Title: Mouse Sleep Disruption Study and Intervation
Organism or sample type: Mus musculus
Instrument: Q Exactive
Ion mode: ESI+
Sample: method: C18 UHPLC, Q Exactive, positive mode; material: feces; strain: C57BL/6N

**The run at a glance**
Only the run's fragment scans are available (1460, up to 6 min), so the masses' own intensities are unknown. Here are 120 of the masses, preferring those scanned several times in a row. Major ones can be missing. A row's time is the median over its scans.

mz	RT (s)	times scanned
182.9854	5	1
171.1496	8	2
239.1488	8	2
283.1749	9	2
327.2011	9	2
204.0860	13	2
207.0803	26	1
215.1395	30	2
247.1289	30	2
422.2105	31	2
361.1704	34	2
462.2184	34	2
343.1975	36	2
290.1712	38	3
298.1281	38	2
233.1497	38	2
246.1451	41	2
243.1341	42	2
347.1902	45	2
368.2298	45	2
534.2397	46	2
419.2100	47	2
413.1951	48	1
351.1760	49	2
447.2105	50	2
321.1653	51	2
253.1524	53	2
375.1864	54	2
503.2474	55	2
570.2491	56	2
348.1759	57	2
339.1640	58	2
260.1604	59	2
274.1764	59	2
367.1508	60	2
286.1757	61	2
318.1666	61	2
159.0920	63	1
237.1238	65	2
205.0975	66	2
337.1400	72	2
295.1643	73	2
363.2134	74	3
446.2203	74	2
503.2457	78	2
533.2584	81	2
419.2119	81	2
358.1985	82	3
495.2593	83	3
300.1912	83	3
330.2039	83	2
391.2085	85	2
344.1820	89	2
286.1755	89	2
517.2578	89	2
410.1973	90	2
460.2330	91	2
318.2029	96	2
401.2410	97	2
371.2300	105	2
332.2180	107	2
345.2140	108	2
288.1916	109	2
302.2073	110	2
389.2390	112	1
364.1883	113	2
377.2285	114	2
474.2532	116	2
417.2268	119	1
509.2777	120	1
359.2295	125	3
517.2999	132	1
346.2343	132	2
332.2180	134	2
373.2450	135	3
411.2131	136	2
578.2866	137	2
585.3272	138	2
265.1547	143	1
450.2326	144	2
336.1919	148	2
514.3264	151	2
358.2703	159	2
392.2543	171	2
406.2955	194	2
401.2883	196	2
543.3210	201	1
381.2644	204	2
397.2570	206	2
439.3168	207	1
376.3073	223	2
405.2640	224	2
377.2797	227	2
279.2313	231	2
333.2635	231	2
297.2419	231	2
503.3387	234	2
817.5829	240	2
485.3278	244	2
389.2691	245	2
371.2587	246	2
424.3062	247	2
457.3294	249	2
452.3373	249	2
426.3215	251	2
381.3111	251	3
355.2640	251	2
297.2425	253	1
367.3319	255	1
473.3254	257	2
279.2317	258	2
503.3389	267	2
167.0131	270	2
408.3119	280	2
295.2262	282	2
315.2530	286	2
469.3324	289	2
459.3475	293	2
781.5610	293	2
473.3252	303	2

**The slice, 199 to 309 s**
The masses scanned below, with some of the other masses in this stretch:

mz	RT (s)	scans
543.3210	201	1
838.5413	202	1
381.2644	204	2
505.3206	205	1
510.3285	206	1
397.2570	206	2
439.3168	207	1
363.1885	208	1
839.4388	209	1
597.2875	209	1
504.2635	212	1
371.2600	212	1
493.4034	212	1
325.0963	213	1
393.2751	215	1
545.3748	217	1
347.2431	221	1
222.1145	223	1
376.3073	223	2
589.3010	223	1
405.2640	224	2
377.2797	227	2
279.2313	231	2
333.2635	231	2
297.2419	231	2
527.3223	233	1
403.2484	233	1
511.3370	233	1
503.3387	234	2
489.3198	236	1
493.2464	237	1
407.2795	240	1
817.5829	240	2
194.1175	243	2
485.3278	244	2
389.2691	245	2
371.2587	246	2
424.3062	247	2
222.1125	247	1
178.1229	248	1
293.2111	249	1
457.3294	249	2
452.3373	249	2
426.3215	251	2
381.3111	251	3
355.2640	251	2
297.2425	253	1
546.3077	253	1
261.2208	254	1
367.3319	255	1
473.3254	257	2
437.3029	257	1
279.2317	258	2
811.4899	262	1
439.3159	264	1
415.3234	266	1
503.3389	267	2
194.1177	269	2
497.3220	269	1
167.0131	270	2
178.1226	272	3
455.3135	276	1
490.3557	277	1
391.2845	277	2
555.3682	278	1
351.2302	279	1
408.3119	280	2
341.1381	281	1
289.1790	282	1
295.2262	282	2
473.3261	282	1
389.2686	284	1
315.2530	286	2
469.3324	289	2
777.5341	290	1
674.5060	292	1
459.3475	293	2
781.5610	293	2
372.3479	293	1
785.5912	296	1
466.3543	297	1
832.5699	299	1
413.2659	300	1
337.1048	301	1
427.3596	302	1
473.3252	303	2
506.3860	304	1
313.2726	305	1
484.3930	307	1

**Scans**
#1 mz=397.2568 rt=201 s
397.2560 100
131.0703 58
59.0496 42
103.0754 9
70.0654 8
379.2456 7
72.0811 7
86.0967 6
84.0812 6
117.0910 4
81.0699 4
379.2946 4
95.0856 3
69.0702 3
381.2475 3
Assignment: Neutral losses: H2O to 379.2456. By mass alone: 95.0856 C7H11+, 86.0967 C5H12N+, 84.0812 C5H10N+, 81.0699 C6H9+, 72.0811 C4H10N+, 70.0654 C4H8N+, 69.0702 C5H9+, 59.0496 C3H7O+. No formula scored well. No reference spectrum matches.

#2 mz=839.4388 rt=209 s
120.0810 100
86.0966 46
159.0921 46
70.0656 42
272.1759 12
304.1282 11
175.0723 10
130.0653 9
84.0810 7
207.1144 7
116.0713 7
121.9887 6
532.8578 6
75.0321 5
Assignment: By mass alone: 159.0921 C10H11N2+, 130.0653 C9H8N+, 116.0713 C5H10NO2+, 86.0966 C5H12N+, 84.0810 C5H10N+, 70.0656 C4H8N+. Often a marker: 159.0921 (tryptophan immonium), 86.0966 (leucine or isoleucine immonium), 70.0656 (proline immonium); isomers are possible. No formula scored well. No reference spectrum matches.

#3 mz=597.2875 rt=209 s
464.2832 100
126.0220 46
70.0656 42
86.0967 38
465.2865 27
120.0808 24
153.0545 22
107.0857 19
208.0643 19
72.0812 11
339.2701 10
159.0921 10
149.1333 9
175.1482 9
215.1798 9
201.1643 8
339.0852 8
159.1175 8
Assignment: Likely Taurochenodeoxycholic acid 3-sulfate, CC(CCC(=O)NCCS(=O)(=O)O)C1CCC2C3C(O)CC4CC(OS(=O)(=O)O)CCC4(C)C3CCC12C or a close isomer (C26H45NO9S2, [M+NH4]+). Class: Steroids and steroid derivatives.
Annotated peaks: 70.0656 = C4H8N+; 72.0812 = C4H10N+; 86.0967 = C5H12N+; 107.0857 = C8H11+; 126.0220 = C2H8NO3S+; 149.1333 = C11H17+; 153.0545 = C8H9O3+; 159.0921 = C10H11N2+; 159.1175 = C12H15+; 175.1482 = C13H19+; 201.1643 = C15H21+; 208.0643 = C7H14NO4S+; 215.1798 = C16H23+; 339.0852 = C11H19N2O8S+; 339.2701 = C24H35O+
Possible structures for C26H45NO9S2 [M+NH4]+ (probability): Taurochenodeoxycholic acid 3-sulfate, CC(CCC(=O)NCCS(=O)(=O)O)C1CCC2C3C(O)CC4CC(OS(=O)(=O)O)CCC4(C)C3CCC12C, p=0.45; taurodeoxycholic acid 3-sulfate, CC(CCC(=O)NCCS(=O)(=O)O)C1CCC2C3CCC4CC(OS(=O)(=O)O)CCC4(C)C3CC(O)C12C, p=0.18; Taurochenodeoxycholic acid 7-sulfate, CC(CCC(=O)NCCS(=O)(=O)O)C1CCC2C3C(OS(=O)(=O)O)CC4CC(O)CCC4(C)C3CCC12C, p=0.12; something else, p=0.25

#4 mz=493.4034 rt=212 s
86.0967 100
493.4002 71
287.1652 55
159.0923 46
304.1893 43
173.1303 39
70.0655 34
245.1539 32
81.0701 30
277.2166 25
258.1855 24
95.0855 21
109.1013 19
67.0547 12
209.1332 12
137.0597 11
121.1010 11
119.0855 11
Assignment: By mass alone: 159.0923 C10H11N2+, 121.1010 C9H13+, 119.0855 C9H11+, 109.1013 C8H13+, 95.0855 C7H11+, 86.0967 C5H12N+, 81.0701 C6H9+, 70.0655 C4H8N+, 67.0547 C5H7+. Often a marker: 159.0923 (tryptophan immonium), 86.0967 (leucine or isoleucine immonium), 70.0655 (proline immonium); isomers are possible. No formula scored well. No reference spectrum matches.

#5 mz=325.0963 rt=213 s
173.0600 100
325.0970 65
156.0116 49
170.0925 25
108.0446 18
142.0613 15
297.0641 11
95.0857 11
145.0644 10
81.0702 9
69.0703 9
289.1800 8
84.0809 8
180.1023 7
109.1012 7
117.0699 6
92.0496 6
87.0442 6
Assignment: C13H17N4O4S+; most likely C13H16N4O4S as [M+H]+. No structure assigned. Class: Benzene and substituted derivatives.
Annotated peaks: 69.0703 = C5H9+; 81.0702 = C6H9+; 84.0809 = C5H10N+; 87.0442 = C4H7O2+; 92.0496 = C6H6N+; 95.0857 = C7H11+; 108.0446 = C6H6NO+; 109.1012 = C8H13+; 117.0699 = C9H9+; 142.0613 = C5H8N3O2+; 145.0644 = C10H9O+; 156.0116 = C6H6NO2S+; 170.0925 = C7H12N3O2+; 173.0600 = C11H9O2+; 180.1023 = C10H14NO2+; 297.0641 = C11H13N4O4S+ loss of C2H4; 325.0970 = C13H17N4O4S+ (precursor)

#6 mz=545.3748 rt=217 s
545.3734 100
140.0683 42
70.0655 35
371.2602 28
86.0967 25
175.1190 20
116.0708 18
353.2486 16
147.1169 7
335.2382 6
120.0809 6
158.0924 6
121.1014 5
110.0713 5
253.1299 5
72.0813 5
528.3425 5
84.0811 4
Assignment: By mass alone: 158.0924 C6H12N3O2+, 147.1169 C11H15+, 121.1014 C9H13+, 116.0708 C5H10NO2+, 110.0713 C5H8N3+, 86.0967 C5H12N+, 84.0811 C5H10N+, 72.0813 C4H10N+, 70.0655 C4H8N+. Often a marker: 86.0967 (leucine or isoleucine immonium), 70.0655 (proline immonium); isomers are possible. No formula scored well. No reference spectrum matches.

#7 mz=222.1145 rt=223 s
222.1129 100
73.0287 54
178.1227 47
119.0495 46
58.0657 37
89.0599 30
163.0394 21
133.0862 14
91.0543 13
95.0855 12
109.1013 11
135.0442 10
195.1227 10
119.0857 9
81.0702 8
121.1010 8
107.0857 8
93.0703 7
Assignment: By mass alone: 133.0862 C6H13O3+, 119.0857 C9H11+, 109.1013 C8H13+, 107.0857 C8H11+, 93.0703 C7H9+, 91.0543 C7H7+, 89.0599 C4H9O2+, 81.0702 C6H9+, 73.0287 C3H5O2+, 58.0657 C3H8N+. Often a marker: 133.0862 (polyethylene glycol unit), 91.0543 (benzyl or tropylium), 89.0599 (polyethylene glycol unit); isomers are possible. No formula scored well. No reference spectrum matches.

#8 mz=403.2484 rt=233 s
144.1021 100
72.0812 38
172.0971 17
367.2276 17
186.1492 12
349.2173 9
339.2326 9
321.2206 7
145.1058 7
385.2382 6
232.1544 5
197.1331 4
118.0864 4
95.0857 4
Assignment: Composition C24H35O5+; not identified further. A better scan would help confirm this. Some main peaks are unassigned, so the spectrum may be mixed.

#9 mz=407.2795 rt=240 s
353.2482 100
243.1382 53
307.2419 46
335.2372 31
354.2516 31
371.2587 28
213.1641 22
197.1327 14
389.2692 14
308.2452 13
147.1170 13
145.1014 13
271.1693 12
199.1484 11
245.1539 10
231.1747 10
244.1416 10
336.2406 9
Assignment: Level 2: 3-alpha-7-beta-12-keto | C24H38O5 | [M+H]+ | CC(CCC(=O)O)C1CCC2C3C(O)CC4CC(O)CCC4(C)C3CC(=O)C12C. Class: Lipids and lipid-like molecules / Steroids and steroid derivatives.
Annotated peaks: 145.1014 = C11H13+; 147.1170 = C11H15+; 197.1327 = C15H17+; 199.1484 = C15H19+; 213.1641 = C16H21+; 231.1747 = C16H23O+; 245.1539 = C16H21O2+; 307.2419 = C23H31+; 335.2372 = C24H31O+; 353.2482 = C24H33O2+ loss of 3 H2O; 371.2587 = C24H35O3+ loss of 2 H2O; 389.2692 = C24H37O4+ loss of H2O

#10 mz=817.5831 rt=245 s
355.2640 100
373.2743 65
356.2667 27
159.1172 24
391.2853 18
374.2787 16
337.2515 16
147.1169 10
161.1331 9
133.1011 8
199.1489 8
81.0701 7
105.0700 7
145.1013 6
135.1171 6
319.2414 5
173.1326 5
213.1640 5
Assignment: Composition C48H81O10+; not identified further. Class: Steroids and steroid derivatives.
Annotated peaks: 81.0701 = C6H9+; 105.0700 = C8H9+; 133.1011 = C10H13+; 135.1171 = C10H15+; 145.1013 = C11H13+; 147.1169 = C11H15+; 159.1172 = C12H15+; 161.1331 = C12H17+; 173.1326 = C13H17+; 199.1489 = C15H19+; 213.1640 = C16H21+; 319.2414 = C24H31+; 337.2515 = C24H33O+; 355.2640 = C24H35O2+; 373.2743 = C24H37O3+; 391.2853 = C24H39O4+

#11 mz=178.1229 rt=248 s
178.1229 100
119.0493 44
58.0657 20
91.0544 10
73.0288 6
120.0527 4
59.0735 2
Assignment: Composition C11H16NO+; not identified further. Class: Benzene and substituted derivatives.
Annotated peaks: 58.0657 = C3H8N+; 91.0544 = C7H7+ loss of C4H9NO; 119.0493 = C8H7O+ loss of C3H9N; 178.1229 = C11H16NO+ (precursor)
Possible structures for C11H16NO [M]+ (probability): (3-formylphenyl)methyl-trimethylazanium, C[N+](C)(C)Cc1cccc(C=O)c1, p=0.34; (2-formylphenyl)methyl-trimethylazanium, C[N+](C)(C)Cc1ccccc1C=O, p=0.27; trimethyl(phenacyl)azanium, C[N+](C)(C)CC(=O)c1ccccc1, p=0.16; (4-formylphenyl)methyl-trimethylazanium, C[N+](C)(C)Cc1ccc(C=O)cc1, p=0.04; something else, p=0.19

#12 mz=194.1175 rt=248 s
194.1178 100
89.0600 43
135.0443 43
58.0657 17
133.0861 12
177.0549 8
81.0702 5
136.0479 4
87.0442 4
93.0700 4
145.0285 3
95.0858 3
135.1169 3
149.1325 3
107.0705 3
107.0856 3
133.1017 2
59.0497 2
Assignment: Composition C11H16NO2+; not identified further.
Annotated peaks: 58.0657 = C3H8N+; 59.0497 = C3H7O+; 81.0702 = C6H9+; 87.0442 = C4H7O2+; 93.0700 = C7H9+; 95.0858 = C7H11+ loss of C4H5NO2; 107.0856 = C8H11+ loss of C3H5NO2; 133.1017 = C10H13+ loss of CH3NO2; 135.0443 = C8H7O2+ loss of C3H9N; 135.1169 = C10H15+ loss of CHNO2; 194.1178 = C11H16NO2+ (precursor)
Possible structures for C11H16NO2 [M]+ (probability): (4-carboxyphenyl)methyl-trimethylazanium, C[N+](C)(C)Cc1ccc(C(=O)O)cc1, p=0.15; something else, p=0.85

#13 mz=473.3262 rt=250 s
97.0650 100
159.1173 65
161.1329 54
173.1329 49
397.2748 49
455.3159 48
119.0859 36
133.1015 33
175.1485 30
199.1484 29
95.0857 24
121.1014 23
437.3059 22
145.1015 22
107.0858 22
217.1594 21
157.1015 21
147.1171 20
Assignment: Composition C29H45O5+; not identified further.
Annotated peaks: 95.0857 = C7H11+; 97.0650 = C6H9O+; 107.0858 = C8H11+; 119.0859 = C9H11+; 121.1014 = C9H13+; 133.1015 = C10H13+; 145.1015 = C11H13+; 147.1171 = C11H15+; 157.1015 = C12H13+; 159.1173 = C12H15+; 161.1329 = C12H17+; 173.1329 = C13H17+; 175.1485 = C13H19+; 199.1484 = C15H19+; 217.1594 = C15H21O+; 397.2748 = C26H37O3+ loss of C3H8O2; 437.3059 = C29H41O3+ loss of 2 H2O; 455.3159 = C29H43O4+ loss of H2O

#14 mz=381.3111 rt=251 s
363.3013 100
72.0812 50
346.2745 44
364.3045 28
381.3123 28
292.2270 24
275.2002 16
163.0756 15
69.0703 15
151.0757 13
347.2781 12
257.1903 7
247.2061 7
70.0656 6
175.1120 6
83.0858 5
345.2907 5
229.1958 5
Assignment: C22H41N2O3+; most likely C22H40N2O3 as [M+H]+. No structure assigned.
Annotated peaks: 69.0703 = C5H9+; 70.0656 = C4H8N+; 72.0812 = C4H10N+; 83.0858 = C6H11+; 151.0757 = C9H11O2+; 163.0756 = C10H11O2+; 175.1120 = C12H15O+; 247.2061 = C17H27O+; 292.2270 = C18H30NO2+ loss of C4H11NO; 345.2907 = C22H37N2O+ loss of 2 H2O; 346.2745 = C22H36NO2+ loss of H2O + NH3; 363.3013 = C22H39N2O2+ loss of H2O; 381.3123 = C22H41N2O3+ (precursor)

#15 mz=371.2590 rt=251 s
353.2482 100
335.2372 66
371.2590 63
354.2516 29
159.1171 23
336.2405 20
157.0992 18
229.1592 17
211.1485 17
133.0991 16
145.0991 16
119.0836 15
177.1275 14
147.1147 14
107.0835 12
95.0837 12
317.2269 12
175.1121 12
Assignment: Composition C24H35O3+; not identified further. Class: Steroids and steroid derivatives. May be an in-source fragment.
Annotated peaks: 159.1171 = C12H15+; 175.1121 = C12H15O+; 177.1275 = C12H17O+; 211.1485 = C16H19+; 229.1592 = C16H21O+; 317.2269 = C24H29+ loss of 3 H2O; 335.2372 = C24H31O+ loss of 2 H2O; 353.2482 = C24H33O2+ loss of H2O; 371.2590 = C24H35O3+ (precursor)

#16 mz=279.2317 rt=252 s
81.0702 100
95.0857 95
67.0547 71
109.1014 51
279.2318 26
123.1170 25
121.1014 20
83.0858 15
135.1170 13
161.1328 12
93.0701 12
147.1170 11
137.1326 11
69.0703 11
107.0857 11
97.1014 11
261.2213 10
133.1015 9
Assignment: Composition C18H31O2+; not identified further. Class: Fatty Acyls.
Annotated peaks: 67.0547 = C5H7+; 69.0703 = C5H9+; 81.0702 = C6H9+; 83.0858 = C6H11+; 93.0701 = C7H9+; 95.0857 = C7H11+; 97.1014 = C7H13+; 107.0857 = C8H11+; 109.1014 = C8H13+; 121.1014 = C9H13+; 123.1170 = C9H15+; 133.1015 = C10H13+; 135.1170 = C10H15+; 137.1326 = C10H17+; 147.1170 = C11H15+; 161.1328 = C12H17+; 261.2213 = C18H29O+ loss of H2O; 279.2318 = C18H31O2+ (precursor)

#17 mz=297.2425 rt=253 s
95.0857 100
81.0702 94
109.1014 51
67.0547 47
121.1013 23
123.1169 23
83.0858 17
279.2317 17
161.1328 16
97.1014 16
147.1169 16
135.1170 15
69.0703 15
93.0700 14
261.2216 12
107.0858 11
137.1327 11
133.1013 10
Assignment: A weak lead: FA 18:1;O2, C18H34O4, [M+H-H2O]+.
Annotated peaks: 67.0547 = C5H7+; 69.0703 = C5H9+; 81.0702 = C6H9+; 83.0858 = C6H11+; 93.0700 = C7H9+; 95.0857 = C7H11+; 97.1014 = C7H13+; 107.0858 = C8H11+; 109.1014 = C8H13+; 121.1013 = C9H13+; 123.1169 = C9H15+; 133.1013 = C10H13+; 135.1170 = C10H15+; 137.1327 = C10H17+; 147.1169 = C11H15+; 161.1328 = C12H17+; 261.2216 = C18H29O+ loss of 2 H2O; 279.2317 = C18H31O2+ loss of H2O

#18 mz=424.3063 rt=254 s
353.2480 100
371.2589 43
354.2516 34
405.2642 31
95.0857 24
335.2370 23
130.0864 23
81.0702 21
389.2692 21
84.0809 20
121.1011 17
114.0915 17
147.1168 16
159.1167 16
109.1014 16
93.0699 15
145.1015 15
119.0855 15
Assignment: Composition C24H42NO5+; not identified further. Class: Steroids and steroid derivatives.
Annotated peaks: 81.0702 = C6H9+; 93.0699 = C7H9+; 95.0857 = C7H11+; 109.1014 = C8H13+; 119.0855 = C9H11+; 121.1011 = C9H13+; 145.1015 = C11H13+; 147.1168 = C11H15+; 159.1167 = C12H15+; 335.2370 = C24H31O+; 353.2480 = C24H33O2+; 371.2589 = C24H35O3+ loss of 2 H2O + NH3; 389.2692 = C24H37O4+ loss of H2O + NH3

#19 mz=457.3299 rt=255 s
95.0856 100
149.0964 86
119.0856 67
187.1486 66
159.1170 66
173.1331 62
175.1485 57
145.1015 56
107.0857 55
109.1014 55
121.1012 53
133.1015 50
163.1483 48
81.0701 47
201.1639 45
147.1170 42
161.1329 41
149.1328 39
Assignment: Composition C29H45O4+; not identified further. Class: Prenol lipids.
Annotated peaks: 81.0701 = C6H9+; 95.0856 = C7H11+; 107.0857 = C8H11+; 109.1014 = C8H13+; 119.0856 = C9H11+; 121.1012 = C9H13+; 133.1015 = C10H13+; 145.1015 = C11H13+; 147.1170 = C11H15+; 149.0964 = C10H13O+; 149.1328 = C11H17+; 159.1170 = C12H15+; 161.1329 = C12H17+; 163.1483 = C12H19+; 173.1331 = C13H17+; 175.1485 = C13H19+; 187.1486 = C14H19+; 201.1639 = C15H21+

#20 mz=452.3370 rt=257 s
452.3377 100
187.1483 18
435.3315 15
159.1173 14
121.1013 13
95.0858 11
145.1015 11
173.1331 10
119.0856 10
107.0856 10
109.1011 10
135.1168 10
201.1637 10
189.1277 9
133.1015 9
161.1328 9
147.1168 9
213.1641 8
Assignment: Composition C26H46NO5+; not identified further.
Annotated peaks: 95.0858 = C7H11+; 107.0856 = C8H11+; 109.1011 = C8H13+; 119.0856 = C9H11+; 121.1013 = C9H13+; 133.1015 = C10H13+; 135.1168 = C10H15+; 145.1015 = C11H13+; 147.1168 = C11H15+; 159.1173 = C12H15+; 161.1328 = C12H17+; 173.1331 = C13H17+; 187.1483 = C14H19+; 189.1277 = C13H17O+; 201.1637 = C15H21+; 213.1641 = C16H21+; 452.3377 = C26H46NO5+ (precursor)

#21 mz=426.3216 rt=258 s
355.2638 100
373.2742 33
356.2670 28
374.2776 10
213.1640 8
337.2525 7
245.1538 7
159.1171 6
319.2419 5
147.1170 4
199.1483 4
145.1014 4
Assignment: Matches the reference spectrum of cholic acid. Formula C24H40O5, ion [M+NH4]+, structure CC(CCC(=O)O)C1CCC2C3C(O)CC4CC(O)CCC4(C)C3CC(O)C12C. Belongs to Steroids and steroid derivatives.
Annotated peaks: 145.1014 = C11H13+; 147.1170 = C11H15+; 159.1171 = C12H15+; 199.1483 = C15H19+; 213.1640 = C16H21+; 337.2525 = C24H33O+; 355.2638 = C24H35O2+; 373.2742 = C24H37O3+ loss of 2 H2O + NH3

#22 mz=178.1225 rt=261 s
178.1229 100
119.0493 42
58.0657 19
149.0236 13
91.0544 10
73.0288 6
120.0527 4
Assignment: Composition C11H16NO+; not identified further.
Annotated peaks: 58.0657 = C3H8N+; 91.0544 = C7H7+ loss of C4H9NO; 119.0493 = C8H7O+ loss of C3H9N; 178.1229 = C11H16NO+ (precursor)
Possible structures for C11H16NO [M]+ (probability): (3-formylphenyl)methyl-trimethylazanium, C[N+](C)(C)Cc1cccc(C=O)c1, p=0.34; (2-formylphenyl)methyl-trimethylazanium, C[N+](C)(C)Cc1ccccc1C=O, p=0.27; trimethyl(phenacyl)azanium, C[N+](C)(C)CC(=O)c1ccccc1, p=0.16; (4-formylphenyl)methyl-trimethylazanium, C[N+](C)(C)Cc1ccc(C=O)cc1, p=0.04; something else, p=0.19

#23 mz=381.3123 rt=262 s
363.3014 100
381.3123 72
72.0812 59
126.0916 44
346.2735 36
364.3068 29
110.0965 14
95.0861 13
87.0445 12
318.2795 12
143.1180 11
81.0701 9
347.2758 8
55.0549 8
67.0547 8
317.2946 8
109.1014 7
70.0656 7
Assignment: Composition C22H41N2O3+; not identified further.
Annotated peaks: 55.0549 = C4H7+; 67.0547 = C5H7+; 70.0656 = C4H8N+; 72.0812 = C4H10N+; 81.0701 = C6H9+; 87.0445 = C4H7O2+; 95.0861 = C7H11+; 109.1014 = C8H13+; 110.0965 = C7H12N+; 126.0916 = C7H12NO+; 143.1180 = C7H15N2O+; 317.2946 = C21H37N2+ loss of CH2O2 + H2O; 318.2795 = C21H36NO+ loss of CH5NO2; 346.2735 = C22H36NO2+ loss of H2O + NH3; 363.3014 = C22H39N2O2+ loss of H2O; 381.3123 = C22H41N2O3+ (precursor)

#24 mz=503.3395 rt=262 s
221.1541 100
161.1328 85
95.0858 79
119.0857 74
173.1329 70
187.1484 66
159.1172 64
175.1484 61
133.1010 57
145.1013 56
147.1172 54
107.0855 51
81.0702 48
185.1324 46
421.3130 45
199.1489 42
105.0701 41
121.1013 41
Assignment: Tentative: ilexgeninA (C30H46O6, [M+H]+), CC1CCC2(C(=O)O)CCC3(C)C(=CCC4C5(C)CCC(O)C(C)(C(=O)O)C5CCC43C)C2C1(C)O, or a close isomer. Compound class: Lipids and lipid-like molecules > Prenol lipids.
Annotated peaks: 81.0702 = C6H9+; 95.0858 = C7H11+; 105.0701 = C8H9+; 107.0855 = C8H11+; 119.0857 = C9H11+; 121.1013 = C9H13+; 133.1010 = C10H13+; 145.1013 = C11H13+; 147.1172 = C11H15+; 159.1172 = C12H15+; 161.1328 = C12H17+; 173.1329 = C13H17+; 175.1484 = C13H19+; 185.1324 = C14H17+; 187.1484 = C14H19+; 199.1489 = C15H19+; 221.1541 = C14H21O2+; 421.3130 = C29H41O2+

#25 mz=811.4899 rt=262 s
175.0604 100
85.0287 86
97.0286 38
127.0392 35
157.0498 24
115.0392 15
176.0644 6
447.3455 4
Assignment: C43H71O14+; most likely C43H70O14 as [M+H]+. No structure assigned.
Annotated peaks: 85.0287 = C4H5O2+; 97.0286 = C5H5O2+; 115.0392 = C5H7O3+; 127.0392 = C6H7O3+; 157.0498 = C7H9O4+; 175.0604 = C7H11O5+; 447.3455 = C28H47O4+

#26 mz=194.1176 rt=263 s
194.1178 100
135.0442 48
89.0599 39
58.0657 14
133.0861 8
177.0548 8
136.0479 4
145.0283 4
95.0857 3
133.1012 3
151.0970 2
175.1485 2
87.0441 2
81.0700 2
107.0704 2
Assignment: Composition C11H16NO2+; not identified further.
Annotated peaks: 58.0657 = C3H8N+; 81.0700 = C6H9+; 87.0441 = C4H7O2+; 95.0857 = C7H11+ loss of C4H5NO2; 133.1012 = C10H13+ loss of CH3NO2; 135.0442 = C8H7O2+ loss of C3H9N; 194.1178 = C11H16NO2+ (precursor)
Possible structures for C11H16NO2 [M]+ (probability): (4-carboxyphenyl)methyl-trimethylazanium, C[N+](C)(C)Cc1ccc(C(=O)O)cc1, p=0.15; something else, p=0.85

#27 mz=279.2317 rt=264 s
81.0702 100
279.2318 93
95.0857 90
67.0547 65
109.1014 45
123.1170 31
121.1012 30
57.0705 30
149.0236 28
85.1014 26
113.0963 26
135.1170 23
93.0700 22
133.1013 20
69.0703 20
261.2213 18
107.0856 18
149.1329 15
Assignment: Appears at about the same time as scan 17, and together they fit one molecule, C18H34O4, as [M+H-H2O]+ there and [M+H-2H2O]+ here. That would make the ion C18H31O2+.
Annotated peaks: 57.0705 = C4H9+; 67.0547 = C5H7+; 69.0703 = C5H9+; 81.0702 = C6H9+; 85.1014 = C6H13+; 93.0700 = C7H9+; 95.0857 = C7H11+; 107.0856 = C8H11+; 109.1014 = C8H13+; 113.0963 = C7H13O+; 121.1012 = C9H13+; 123.1170 = C9H15+; 133.1013 = C10H13+; 135.1170 = C10H15+; 149.1329 = C11H17+; 261.2213 = C18H29O+ loss of H2O; 279.2318 = C18H31O2+ (precursor)

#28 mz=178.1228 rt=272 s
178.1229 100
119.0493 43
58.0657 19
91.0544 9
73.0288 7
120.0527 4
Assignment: Composition C11H16NO+; not identified further. Class: Benzene and substituted derivatives.
Annotated peaks: 58.0657 = C3H8N+; 91.0544 = C7H7+ loss of C4H9NO; 119.0493 = C8H7O+ loss of C3H9N; 178.1229 = C11H16NO+ (precursor)
Possible structures for C11H16NO [M]+ (probability): (3-formylphenyl)methyl-trimethylazanium, C[N+](C)(C)Cc1cccc(C=O)c1, p=0.34; (2-formylphenyl)methyl-trimethylazanium, C[N+](C)(C)Cc1ccccc1C=O, p=0.27; trimethyl(phenacyl)azanium, C[N+](C)(C)CC(=O)c1ccccc1, p=0.16; (4-formylphenyl)methyl-trimethylazanium, C[N+](C)(C)Cc1ccc(C=O)cc1, p=0.04; something else, p=0.19

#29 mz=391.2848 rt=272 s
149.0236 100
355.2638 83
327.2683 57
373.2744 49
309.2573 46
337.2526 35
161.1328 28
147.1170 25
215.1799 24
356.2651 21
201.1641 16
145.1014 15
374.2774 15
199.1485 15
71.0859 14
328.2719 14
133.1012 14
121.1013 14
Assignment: Composition C24H39O4+; not identified further.
Annotated peaks: 71.0859 = C5H11+; 121.1013 = C9H13+; 133.1012 = C10H13+; 145.1014 = C11H13+; 147.1170 = C11H15+; 149.0236 = C8H5O3+; 161.1328 = C12H17+; 199.1485 = C15H19+; 201.1641 = C15H21+; 215.1799 = C16H23+; 309.2573 = C23H33+; 327.2683 = C23H35O+ loss of CH2O2 + H2O; 337.2526 = C24H33O+ loss of 3 H2O; 355.2638 = C24H35O2+ loss of 2 H2O; 373.2744 = C24H37O3+ loss of H2O

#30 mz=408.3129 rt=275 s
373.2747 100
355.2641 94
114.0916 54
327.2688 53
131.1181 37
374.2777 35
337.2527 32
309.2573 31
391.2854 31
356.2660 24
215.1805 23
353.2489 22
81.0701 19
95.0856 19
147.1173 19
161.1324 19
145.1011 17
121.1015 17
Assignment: Composition C24H42NO4+; not identified further.
Annotated peaks: 81.0701 = C6H9+; 95.0856 = C7H11+; 121.1015 = C9H13+; 145.1011 = C11H13+; 147.1173 = C11H15+; 161.1324 = C12H17+; 215.1805 = C16H23+; 309.2573 = C23H33+; 327.2688 = C23H35O+; 337.2527 = C24H33O+; 355.2641 = C24H35O2+ loss of 2 H2O + NH3; 373.2747 = C24H37O3+ loss of H2O + NH3; 391.2854 = C24H39O4+ loss of NH3

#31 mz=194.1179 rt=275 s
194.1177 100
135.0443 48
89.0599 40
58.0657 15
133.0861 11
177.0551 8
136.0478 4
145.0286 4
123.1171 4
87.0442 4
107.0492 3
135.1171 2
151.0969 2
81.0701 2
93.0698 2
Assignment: Composition C11H16NO2+; not identified further.
Annotated peaks: 58.0657 = C3H8N+; 81.0701 = C6H9+; 87.0442 = C4H7O2+; 93.0698 = C7H9+; 107.0492 = C7H7O+ loss of C4H9NO; 123.1171 = C9H15+ loss of C2HNO2; 135.0443 = C8H7O2+ loss of C3H9N; 135.1171 = C10H15+ loss of CHNO2; 194.1177 = C11H16NO2+ (precursor)
Possible structures for C11H16NO2 [M]+ (probability): (4-carboxyphenyl)methyl-trimethylazanium, C[N+](C)(C)Cc1ccc(C(=O)O)cc1, p=0.15; something else, p=0.85

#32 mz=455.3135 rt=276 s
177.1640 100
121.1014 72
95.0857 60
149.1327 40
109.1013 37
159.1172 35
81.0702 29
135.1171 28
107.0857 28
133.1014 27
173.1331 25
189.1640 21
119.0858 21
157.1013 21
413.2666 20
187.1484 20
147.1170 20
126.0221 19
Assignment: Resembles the [M+H-H2O]+ spectrum of enoxolone (CC1(C(=O)O)CCC2(C)CCC3(C)C(=CC(=O)C4C5(C)CCC(O)C(C)(C)C5CCC43C)C2C1, m/z 453.3363); the precursor differs by +O -CH2. That gives C29H43O4+. Treat the relationship as a lead only.
Annotated peaks: 81.0702 = C6H9+; 95.0857 = C7H11+; 107.0857 = C8H11+; 109.1013 = C8H13+; 119.0858 = C9H11+; 121.1014 = C9H13+; 133.1014 = C10H13+; 135.1171 = C10H15+; 147.1170 = C11H15+; 149.1327 = C11H17+; 157.1013 = C12H13+; 159.1172 = C12H15+; 173.1331 = C13H17+; 187.1484 = C14H19+; 189.1640 = C14H21+

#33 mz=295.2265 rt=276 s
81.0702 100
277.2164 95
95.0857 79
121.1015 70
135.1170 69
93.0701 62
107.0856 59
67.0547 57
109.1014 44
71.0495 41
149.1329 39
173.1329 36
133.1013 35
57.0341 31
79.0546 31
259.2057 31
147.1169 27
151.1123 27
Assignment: Composition C18H31O3+; not identified further.
Annotated peaks: 57.0341 = C3H5O+; 67.0547 = C5H7+; 71.0495 = C4H7O+; 79.0546 = C6H7+; 81.0702 = C6H9+; 93.0701 = C7H9+; 95.0857 = C7H11+; 107.0856 = C8H11+; 109.1014 = C8H13+; 121.1015 = C9H13+; 133.1013 = C10H13+; 135.1170 = C10H15+; 147.1169 = C11H15+; 149.1329 = C11H17+; 151.1123 = C10H15O+; 259.2057 = C18H27O+ loss of 2 H2O; 277.2164 = C18H29O2+ loss of H2O

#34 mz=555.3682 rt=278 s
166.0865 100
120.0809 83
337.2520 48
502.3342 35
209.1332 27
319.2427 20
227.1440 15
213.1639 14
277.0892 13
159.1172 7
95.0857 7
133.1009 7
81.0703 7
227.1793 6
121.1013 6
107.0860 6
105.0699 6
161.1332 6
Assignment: By mass alone: 161.1332 C12H17+, 159.1172 C12H15+, 133.1009 C10H13+, 121.1013 C9H13+, 107.0860 C8H11+, 105.0699 C8H9+, 95.0857 C7H11+, 81.0703 C6H9+. No formula scored well. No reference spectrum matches.

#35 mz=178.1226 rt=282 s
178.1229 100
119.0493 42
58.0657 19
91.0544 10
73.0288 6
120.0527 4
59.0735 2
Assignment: Composition C11H16NO+; not identified further.
Annotated peaks: 58.0657 = C3H8N+; 91.0544 = C7H7+ loss of C4H9NO; 119.0493 = C8H7O+ loss of C3H9N; 178.1229 = C11H16NO+ (precursor)
Possible structures for C11H16NO [M]+ (probability): (3-formylphenyl)methyl-trimethylazanium, C[N+](C)(C)Cc1cccc(C=O)c1, p=0.34; (2-formylphenyl)methyl-trimethylazanium, C[N+](C)(C)Cc1ccccc1C=O, p=0.27; trimethyl(phenacyl)azanium, C[N+](C)(C)CC(=O)c1ccccc1, p=0.16; (4-formylphenyl)methyl-trimethylazanium, C[N+](C)(C)Cc1ccc(C=O)cc1, p=0.04; something else, p=0.19

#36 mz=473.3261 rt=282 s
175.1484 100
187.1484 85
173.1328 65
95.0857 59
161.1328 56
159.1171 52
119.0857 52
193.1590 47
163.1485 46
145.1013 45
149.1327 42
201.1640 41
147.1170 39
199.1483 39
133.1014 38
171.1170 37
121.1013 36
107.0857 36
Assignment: C29H45O5+; most likely C29H44O5 as [M+H]+. No structure assigned.
Annotated peaks: 95.0857 = C7H11+; 107.0857 = C8H11+; 119.0857 = C9H11+; 121.1013 = C9H13+; 133.1014 = C10H13+; 145.1013 = C11H13+; 147.1170 = C11H15+; 149.1327 = C11H17+; 159.1171 = C12H15+; 161.1328 = C12H17+; 163.1485 = C12H19+; 171.1170 = C13H15+; 173.1328 = C13H17+; 175.1484 = C13H19+; 187.1484 = C14H19+; 193.1590 = C13H21O+; 199.1483 = C15H19+; 201.1640 = C15H21+

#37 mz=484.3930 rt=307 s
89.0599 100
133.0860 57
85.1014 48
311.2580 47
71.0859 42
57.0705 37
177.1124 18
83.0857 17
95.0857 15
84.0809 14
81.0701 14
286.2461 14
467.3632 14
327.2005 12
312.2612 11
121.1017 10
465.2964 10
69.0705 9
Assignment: By mass alone: 121.1017 C9H13+, 95.0857 C7H11+, 89.0599 C4H9O2+, 85.1014 C6H13+, 84.0809 C5H10N+, 83.0857 C6H11+, 81.0701 C6H9+, 71.0859 C5H11+, 69.0705 C5H9+, 57.0705 C4H9+. Often a marker: 89.0599 (polyethylene glycol unit); isomers are possible. No formula scored well. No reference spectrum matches.

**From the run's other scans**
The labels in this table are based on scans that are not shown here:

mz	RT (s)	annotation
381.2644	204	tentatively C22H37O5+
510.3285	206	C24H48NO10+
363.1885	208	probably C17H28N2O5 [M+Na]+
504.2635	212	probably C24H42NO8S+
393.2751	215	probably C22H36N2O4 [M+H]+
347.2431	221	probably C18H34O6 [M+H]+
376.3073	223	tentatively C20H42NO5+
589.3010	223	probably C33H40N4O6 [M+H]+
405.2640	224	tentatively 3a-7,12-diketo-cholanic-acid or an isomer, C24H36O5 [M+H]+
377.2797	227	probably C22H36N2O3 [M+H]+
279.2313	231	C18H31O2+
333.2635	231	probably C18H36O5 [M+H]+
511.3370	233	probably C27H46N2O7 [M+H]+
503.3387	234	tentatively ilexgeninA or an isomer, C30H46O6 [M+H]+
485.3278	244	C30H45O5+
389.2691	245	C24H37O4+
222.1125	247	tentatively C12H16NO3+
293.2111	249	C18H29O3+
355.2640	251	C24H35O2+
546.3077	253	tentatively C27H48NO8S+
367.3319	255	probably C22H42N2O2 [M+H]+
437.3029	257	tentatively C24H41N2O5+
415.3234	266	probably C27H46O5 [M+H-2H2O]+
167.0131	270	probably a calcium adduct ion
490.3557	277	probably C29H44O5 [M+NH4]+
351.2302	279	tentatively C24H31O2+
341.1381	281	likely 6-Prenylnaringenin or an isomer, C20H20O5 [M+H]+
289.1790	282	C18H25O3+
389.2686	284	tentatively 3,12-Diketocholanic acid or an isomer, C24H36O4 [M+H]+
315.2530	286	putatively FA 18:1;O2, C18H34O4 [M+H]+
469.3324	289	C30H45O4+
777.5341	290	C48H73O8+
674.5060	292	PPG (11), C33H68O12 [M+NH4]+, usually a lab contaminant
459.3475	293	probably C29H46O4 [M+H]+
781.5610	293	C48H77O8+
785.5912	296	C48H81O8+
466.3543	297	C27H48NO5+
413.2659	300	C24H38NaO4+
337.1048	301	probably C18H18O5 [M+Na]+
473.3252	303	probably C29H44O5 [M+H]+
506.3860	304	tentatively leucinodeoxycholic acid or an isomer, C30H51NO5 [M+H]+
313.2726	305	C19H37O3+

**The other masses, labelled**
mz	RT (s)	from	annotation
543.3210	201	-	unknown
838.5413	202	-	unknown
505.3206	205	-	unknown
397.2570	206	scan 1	unknown
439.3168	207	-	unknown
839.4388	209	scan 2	unknown
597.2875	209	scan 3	likely Taurochenodeoxycholic acid 3-sulfate or an isomer, C26H45NO9S2 [M+NH4]+
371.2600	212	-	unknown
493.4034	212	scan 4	unknown
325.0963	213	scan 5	probably C13H16N4O4S [M+H]+
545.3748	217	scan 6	unknown
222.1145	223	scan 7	unknown
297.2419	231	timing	probably [M+H-2H2O]+ of the molecule that gives 333.2635 (C18H36O5)
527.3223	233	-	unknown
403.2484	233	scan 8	probably C24H35O5+ (the spectrum may be mixed)
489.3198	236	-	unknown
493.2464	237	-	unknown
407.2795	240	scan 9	putatively 3-alpha-7-beta-12-keto, C24H38O5 [M+H]+
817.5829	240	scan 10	C48H81O10+
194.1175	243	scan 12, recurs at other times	C11H16NO2+ (perhaps background, or a peak's tail)
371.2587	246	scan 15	C24H35O3+
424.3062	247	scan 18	C24H42NO5+
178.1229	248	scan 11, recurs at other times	C11H16NO+ (perhaps background, or a peak's tail)
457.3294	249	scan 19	C29H45O4+
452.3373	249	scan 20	C26H46NO5+
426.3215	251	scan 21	putatively cholic acid, C24H40O5 [M+NH4]+
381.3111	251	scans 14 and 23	probably C22H40N2O3 [M+H]+
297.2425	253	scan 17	tentatively FA 18:1;O2, C18H34O4 [M+H-H2O]+
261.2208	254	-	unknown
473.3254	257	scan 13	C29H45O5+
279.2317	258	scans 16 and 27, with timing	probably [M+H-2H2O]+ of the molecule that gives 297.2425 (tentatively FA 18:1;O2)
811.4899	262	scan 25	probably C43H70O14 [M+H]+
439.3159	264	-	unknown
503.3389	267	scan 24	tentatively ilexgeninA or an isomer, C30H46O6 [M+H]+
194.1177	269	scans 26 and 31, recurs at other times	C11H16NO2+ (perhaps background, or a peak's tail)
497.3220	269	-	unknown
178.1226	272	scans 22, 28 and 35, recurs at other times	C11H16NO+ (perhaps background, or a peak's tail)
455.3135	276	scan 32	C29H43O4+
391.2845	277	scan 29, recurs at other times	C24H39O4+ (perhaps background, or a peak's tail)
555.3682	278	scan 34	unknown
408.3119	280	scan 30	C24H42NO4+
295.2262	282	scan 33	C18H31O3+
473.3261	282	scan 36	probably C29H44O5 [M+H]+
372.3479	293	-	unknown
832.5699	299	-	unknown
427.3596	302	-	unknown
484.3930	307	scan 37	unknown

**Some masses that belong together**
- At 231 s, 2 masses probably come from one molecule, C18H36O5: 333.2635 [M+H]+ and 297.2419 [M+H-2H2O]+.
- At 253 s, 2 masses probably come from one molecule, tentatively FA 18:1;O2 (C18H34O4): 297.2425 [M+H-H2O]+ and 279.2317 [M+H-2H2O]+.